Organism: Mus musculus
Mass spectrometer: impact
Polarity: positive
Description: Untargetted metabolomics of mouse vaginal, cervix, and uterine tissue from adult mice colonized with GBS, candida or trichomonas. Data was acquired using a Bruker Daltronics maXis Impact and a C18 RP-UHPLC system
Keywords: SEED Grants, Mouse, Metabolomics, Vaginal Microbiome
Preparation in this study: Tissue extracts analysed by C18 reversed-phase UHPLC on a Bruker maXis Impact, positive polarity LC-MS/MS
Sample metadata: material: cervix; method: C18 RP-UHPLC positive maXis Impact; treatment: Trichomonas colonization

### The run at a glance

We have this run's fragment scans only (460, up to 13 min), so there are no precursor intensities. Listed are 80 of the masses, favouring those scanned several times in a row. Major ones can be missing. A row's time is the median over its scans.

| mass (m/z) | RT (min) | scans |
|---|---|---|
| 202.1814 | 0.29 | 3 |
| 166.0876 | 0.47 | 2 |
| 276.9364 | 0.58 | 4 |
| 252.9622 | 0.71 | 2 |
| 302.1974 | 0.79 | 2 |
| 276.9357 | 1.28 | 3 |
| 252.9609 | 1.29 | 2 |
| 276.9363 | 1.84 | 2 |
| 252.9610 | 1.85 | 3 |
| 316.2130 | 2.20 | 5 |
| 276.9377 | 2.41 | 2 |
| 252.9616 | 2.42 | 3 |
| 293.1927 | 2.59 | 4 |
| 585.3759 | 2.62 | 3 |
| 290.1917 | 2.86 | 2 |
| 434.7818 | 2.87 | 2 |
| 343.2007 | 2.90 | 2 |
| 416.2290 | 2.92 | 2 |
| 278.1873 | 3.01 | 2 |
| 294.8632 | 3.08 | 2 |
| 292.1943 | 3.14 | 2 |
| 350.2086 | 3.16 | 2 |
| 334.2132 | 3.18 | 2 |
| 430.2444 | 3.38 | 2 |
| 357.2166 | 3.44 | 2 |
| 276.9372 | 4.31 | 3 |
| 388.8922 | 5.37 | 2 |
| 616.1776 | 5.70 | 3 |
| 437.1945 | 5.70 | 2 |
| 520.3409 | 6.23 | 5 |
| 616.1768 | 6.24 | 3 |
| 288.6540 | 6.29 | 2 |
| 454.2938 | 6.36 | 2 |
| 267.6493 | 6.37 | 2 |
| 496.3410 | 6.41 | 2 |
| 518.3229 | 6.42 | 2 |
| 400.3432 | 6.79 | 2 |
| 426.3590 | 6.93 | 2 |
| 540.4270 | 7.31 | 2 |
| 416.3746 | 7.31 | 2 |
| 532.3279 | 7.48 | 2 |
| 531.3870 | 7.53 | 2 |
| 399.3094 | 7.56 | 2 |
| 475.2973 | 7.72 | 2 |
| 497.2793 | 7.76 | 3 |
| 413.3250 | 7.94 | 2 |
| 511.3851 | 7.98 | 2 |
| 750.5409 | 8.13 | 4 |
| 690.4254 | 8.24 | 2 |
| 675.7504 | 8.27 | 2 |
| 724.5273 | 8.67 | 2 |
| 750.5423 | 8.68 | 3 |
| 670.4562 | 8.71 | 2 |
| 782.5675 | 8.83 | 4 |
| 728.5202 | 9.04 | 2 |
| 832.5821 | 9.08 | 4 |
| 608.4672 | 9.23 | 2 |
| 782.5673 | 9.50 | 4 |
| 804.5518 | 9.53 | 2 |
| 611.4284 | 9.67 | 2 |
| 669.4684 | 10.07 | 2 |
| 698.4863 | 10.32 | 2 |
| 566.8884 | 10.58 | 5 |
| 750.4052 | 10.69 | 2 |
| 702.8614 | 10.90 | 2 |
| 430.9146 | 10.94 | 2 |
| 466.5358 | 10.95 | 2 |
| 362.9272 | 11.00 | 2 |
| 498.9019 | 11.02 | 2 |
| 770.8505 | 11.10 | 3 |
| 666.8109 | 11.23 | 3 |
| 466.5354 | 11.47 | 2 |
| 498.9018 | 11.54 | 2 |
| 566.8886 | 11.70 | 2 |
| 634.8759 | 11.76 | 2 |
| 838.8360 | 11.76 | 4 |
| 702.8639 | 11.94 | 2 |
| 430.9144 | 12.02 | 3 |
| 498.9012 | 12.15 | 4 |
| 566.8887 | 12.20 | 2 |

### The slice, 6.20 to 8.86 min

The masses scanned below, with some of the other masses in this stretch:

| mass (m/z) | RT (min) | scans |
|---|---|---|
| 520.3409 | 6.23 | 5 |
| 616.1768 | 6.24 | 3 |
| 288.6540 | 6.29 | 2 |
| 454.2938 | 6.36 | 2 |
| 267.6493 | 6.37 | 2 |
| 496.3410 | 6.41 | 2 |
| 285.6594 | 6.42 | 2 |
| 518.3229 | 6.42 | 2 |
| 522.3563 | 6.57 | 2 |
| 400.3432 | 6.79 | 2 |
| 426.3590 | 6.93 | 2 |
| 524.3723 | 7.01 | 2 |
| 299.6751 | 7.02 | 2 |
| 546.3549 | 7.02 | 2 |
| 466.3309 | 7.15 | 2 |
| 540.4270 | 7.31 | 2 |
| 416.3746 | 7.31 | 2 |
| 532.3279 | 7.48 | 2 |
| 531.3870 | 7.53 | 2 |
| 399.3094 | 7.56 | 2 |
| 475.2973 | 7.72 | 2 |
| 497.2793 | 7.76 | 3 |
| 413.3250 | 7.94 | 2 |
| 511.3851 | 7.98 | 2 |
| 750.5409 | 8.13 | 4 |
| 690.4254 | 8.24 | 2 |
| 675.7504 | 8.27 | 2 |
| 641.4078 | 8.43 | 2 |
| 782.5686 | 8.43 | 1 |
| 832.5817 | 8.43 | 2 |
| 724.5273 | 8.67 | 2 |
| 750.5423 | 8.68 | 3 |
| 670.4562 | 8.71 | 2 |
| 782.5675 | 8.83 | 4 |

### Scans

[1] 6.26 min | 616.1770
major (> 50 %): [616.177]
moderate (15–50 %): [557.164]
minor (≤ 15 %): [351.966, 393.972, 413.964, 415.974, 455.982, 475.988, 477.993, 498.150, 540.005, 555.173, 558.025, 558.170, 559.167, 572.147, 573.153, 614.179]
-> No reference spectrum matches. Ranked ion formulas (unconfirmed): C30H29F3N3O6S+ 0.25.

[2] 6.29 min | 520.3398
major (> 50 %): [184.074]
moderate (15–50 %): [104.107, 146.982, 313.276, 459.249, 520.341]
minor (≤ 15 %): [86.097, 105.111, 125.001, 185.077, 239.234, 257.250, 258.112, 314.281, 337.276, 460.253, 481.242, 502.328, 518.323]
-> Tentatively the lipid LPC 18:2 (C26H50NO7P, [M+H]+).
Peaks:
- m/z 520.341 C26H51NO7P+ precursor
- m/z 313.276 C19H37O3+
- m/z 184.074 C5H15NO4P+
- m/z 125.001 C2H6O4P+
- m/z 104.107 C5H14NO+
- m/z 86.097 C5H12N+

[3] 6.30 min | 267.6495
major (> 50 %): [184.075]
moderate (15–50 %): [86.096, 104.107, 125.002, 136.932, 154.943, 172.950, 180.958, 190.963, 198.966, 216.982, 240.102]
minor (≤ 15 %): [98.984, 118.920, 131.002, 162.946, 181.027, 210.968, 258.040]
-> Reads as inorganic or metal-containing ion. A better scan would help confirm this.

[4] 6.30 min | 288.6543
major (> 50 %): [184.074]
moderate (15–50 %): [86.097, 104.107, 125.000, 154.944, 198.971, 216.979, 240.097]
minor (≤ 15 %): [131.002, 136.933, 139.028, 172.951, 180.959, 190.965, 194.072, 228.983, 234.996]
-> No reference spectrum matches. No confident formula. Fragments with one fitting formula: 86.097 C5H12N+.

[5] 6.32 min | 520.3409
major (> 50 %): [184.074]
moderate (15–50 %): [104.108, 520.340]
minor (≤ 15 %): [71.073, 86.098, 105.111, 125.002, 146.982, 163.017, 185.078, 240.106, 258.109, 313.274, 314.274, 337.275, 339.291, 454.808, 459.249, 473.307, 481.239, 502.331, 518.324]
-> Tentatively the lipid LPC 18:2 (C26H50NO7P, [M+H]+).
Peaks:
- m/z 520.340 C26H51NO7P+ precursor
- m/z 339.291 C21H39O3+ (loss of C5H12NO4P)
- m/z 337.275 C21H37O3+ (loss of C5H14NO4P)
- m/z 313.274 C19H37O3+
- m/z 184.074 C5H15NO4P+
- m/z 104.108 C5H14NO+

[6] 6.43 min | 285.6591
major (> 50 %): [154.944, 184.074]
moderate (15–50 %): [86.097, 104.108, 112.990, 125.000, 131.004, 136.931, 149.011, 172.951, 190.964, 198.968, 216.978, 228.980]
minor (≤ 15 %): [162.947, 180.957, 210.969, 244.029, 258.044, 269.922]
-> Reads as inorganic or metal-containing ion. A better scan would help confirm this.

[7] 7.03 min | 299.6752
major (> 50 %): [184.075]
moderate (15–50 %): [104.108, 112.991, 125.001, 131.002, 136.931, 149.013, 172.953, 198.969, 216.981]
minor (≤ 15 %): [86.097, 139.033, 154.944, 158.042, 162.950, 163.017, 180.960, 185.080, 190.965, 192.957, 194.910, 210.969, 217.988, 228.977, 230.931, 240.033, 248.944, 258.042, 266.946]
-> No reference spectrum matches. No confident formula. Fragments with one fitting formula: 86.097 C5H12N+.

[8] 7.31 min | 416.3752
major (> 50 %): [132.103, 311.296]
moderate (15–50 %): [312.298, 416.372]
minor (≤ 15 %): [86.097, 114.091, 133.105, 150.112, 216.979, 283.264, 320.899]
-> Tentatively CCCCCCCCCCCCCCCCCC(=O)OCCN(CCO)CCO or a related isomer (C24H49NO4, [M+H]+).
Peaks:
- m/z 416.372 C24H50NO4+ precursor
- m/z 311.296 C20H39O2+ (loss of C4H11NO2)
- m/z 283.264 C18H35O2+ (loss of C6H15NO2)
- m/z 132.103 C6H14NO2+
- m/z 114.091 C6H12NO+
- m/z 86.097 C5H12N+

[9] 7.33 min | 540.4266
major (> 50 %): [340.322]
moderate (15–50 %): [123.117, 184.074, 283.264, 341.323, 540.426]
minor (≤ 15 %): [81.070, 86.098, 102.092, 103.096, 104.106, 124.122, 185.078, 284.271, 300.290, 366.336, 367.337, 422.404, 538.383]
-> Ion C31H58NO6+, likely [M+H]+ of C31H57NO6; structure open. A better scan would help confirm this.
Peaks:
- m/z 540.426 C31H58NO6+ precursor
- m/z 340.322 C21H42NO2+
- m/z 283.264 C18H35O2+
- m/z 123.117 C9H15+
- m/z 102.092 C5H12NO+
Chance of each structure for C31H57NO6 [M+H]+:
- CCCCCCCCCCCCCCCC(=O)OCCN1C(C)(C)CC(OC(=O)CCC(=O)O)CC1(C)C (in silico): 0.18
- none of these: 0.82

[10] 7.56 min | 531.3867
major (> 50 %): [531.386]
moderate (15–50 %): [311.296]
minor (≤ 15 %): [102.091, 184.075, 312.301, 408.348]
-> Tentative composition C27H56NaO8+. Another ion of the same compound would help confirm this.
Peaks:
- m/z 531.386 C27H56NaO8+ precursor
- m/z 311.296 C20H39O2+

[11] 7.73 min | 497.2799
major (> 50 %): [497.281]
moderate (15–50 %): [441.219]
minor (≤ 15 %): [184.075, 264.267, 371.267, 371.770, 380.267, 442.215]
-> Tentatively Cc1c(C)c(S(=O)(=O)NC(N)=NCCCC(N)C(=O)OC(C)(C)C)c(C)c2c1OC(C)(C)CC2 (C24H40N4O5S, [M+H]+). A better scan would help confirm this.
Peaks:
- m/z 497.281 C24H41N4O5S+ precursor
- m/z 441.219 C20H33N4O5S+ (loss of C4H8)
- m/z 371.267 C18H35N4O4+ (loss of C6H6OS)
Chance of each structure for C24H40N4O5S [M+H]+:
- Cc1c(C)c(S(=O)(=O)NC(N)=NCCCC(N)C(=O)OC(C)(C)C)c(C)c2c1OC(C)(C)CC2: 0.53
- none of these: 0.47

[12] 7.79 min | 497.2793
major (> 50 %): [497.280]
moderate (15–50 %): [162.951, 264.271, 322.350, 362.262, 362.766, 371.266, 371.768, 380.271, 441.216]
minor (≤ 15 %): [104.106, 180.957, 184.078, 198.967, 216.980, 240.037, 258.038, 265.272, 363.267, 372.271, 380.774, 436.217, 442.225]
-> Tentative composition C24H41N4O5S+. A better scan would help confirm this.

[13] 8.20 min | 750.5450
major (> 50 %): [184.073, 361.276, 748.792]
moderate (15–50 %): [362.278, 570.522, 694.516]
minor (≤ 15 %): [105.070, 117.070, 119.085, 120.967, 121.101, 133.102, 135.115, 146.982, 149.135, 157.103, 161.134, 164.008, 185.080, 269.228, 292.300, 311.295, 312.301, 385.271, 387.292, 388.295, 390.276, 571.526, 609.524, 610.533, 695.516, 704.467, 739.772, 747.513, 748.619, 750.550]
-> Tentative composition C43H77NO7P+.

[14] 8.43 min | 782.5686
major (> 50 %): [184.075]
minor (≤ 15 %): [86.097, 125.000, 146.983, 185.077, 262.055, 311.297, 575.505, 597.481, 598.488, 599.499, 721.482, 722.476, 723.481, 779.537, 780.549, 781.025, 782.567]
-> Tentative composition C44H81NO8P+.
Peaks:
- m/z 782.567 C44H81NO8P+ precursor
- m/z 184.075 C5H15NO4P+

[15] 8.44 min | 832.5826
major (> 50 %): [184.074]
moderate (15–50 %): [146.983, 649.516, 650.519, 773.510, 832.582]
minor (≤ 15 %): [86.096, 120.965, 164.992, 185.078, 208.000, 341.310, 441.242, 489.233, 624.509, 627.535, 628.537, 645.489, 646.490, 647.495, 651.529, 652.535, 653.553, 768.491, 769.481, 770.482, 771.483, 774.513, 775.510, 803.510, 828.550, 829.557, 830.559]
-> Tentative composition C46H84NNaO8P+.
Peaks:
- m/z 832.582 C46H84NNaO8P+ precursor
- m/z 773.510 C43H75NaO8P+ (loss of C3H9N)
- m/z 208.000 C3H8NNaO6P+
- m/z 146.983 C2H5NaO4P+
- m/z 86.096 C5H12N+

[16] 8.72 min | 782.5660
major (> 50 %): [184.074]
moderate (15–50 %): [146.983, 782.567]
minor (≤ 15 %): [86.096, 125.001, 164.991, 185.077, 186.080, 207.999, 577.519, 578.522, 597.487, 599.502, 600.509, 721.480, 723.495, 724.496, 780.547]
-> Tentative composition C42H82NNaO8P+.
Peaks:
- m/z 782.567 C42H82NNaO8P+ precursor
- m/z 723.495 C39H73NaO8P+ (loss of C3H9N)
- m/z 599.502 C37H68NaO4+ (loss of C5H14NO4P)
- m/z 146.983 C2H5NaO4P+

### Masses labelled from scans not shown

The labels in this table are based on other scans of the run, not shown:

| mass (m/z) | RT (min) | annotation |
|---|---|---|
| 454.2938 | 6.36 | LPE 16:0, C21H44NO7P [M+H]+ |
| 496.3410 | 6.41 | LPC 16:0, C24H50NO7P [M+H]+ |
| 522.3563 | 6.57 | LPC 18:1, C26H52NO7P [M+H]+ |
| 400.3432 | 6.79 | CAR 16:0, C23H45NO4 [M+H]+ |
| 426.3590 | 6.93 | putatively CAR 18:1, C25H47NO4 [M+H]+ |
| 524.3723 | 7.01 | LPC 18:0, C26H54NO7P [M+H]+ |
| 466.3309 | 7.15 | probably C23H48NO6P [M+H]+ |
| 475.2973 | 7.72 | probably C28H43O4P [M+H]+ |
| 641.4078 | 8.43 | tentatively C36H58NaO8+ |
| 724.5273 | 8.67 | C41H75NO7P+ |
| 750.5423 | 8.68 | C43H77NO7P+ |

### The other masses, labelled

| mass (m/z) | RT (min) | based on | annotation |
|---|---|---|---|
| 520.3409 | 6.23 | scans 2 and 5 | tentatively LPC 18:2, C26H50NO7P [M+H]+ |
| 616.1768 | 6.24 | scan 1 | unassigned |
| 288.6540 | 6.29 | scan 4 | unassigned |
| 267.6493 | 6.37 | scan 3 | probably an inorganic or metal-containing ion |
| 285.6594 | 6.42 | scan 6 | probably an inorganic or metal-containing ion |
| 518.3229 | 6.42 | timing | probably [M+Na]+ of the molecule that gives 496.3410 (LPC 16:0) |
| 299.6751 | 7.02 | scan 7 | unassigned |
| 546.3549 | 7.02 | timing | probably [M+Na]+ of the molecule that gives 524.3723 (LPC 18:0) |
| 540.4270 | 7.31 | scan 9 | probably C31H57NO6 [M+H]+ |
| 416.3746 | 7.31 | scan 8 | tentatively CCCCCCCCCCCCCCCCCC(=O)OCCN(CCO)CCO or an isomer, C24H49NO4 [M+H]+, usually a lab contaminant |
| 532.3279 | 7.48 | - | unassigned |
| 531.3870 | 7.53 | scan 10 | tentatively C27H56NaO8+ |
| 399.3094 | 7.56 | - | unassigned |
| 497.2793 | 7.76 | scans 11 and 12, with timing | tentatively Cc1c(C)c(S(=O)(=O)NC(N)=NCCCC(N)C(=O)OC(C)(C)C)c(C)c2c1OC(C)(C)CC2, C24H40N4O5S [M+H]+, though it may just be [M+Na]+ of the molecule that gives 475.2973 (C28H43O4P) |
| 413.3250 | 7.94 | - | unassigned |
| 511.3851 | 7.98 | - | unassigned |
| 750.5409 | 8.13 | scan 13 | tentatively C43H77NO7P+ |
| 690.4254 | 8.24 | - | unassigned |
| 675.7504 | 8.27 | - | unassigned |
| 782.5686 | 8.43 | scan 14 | tentatively C44H81NO8P+ |
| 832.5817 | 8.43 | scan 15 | tentatively C46H84NNaO8P+ |
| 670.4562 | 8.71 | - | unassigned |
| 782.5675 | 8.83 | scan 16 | tentatively C42H82NNaO8P+ |

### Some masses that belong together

- At 6.41 min, 2 masses probably come from one molecule, LPC 16:0 (C24H50NO7P): 496.3410 [M+H]+ and 518.3229 [M+Na]+.
- At 7.01 min, 2 masses probably come from one molecule, LPC 18:0 (C26H54NO7P): 524.3723 [M+H]+ and 546.3549 [M+Na]+.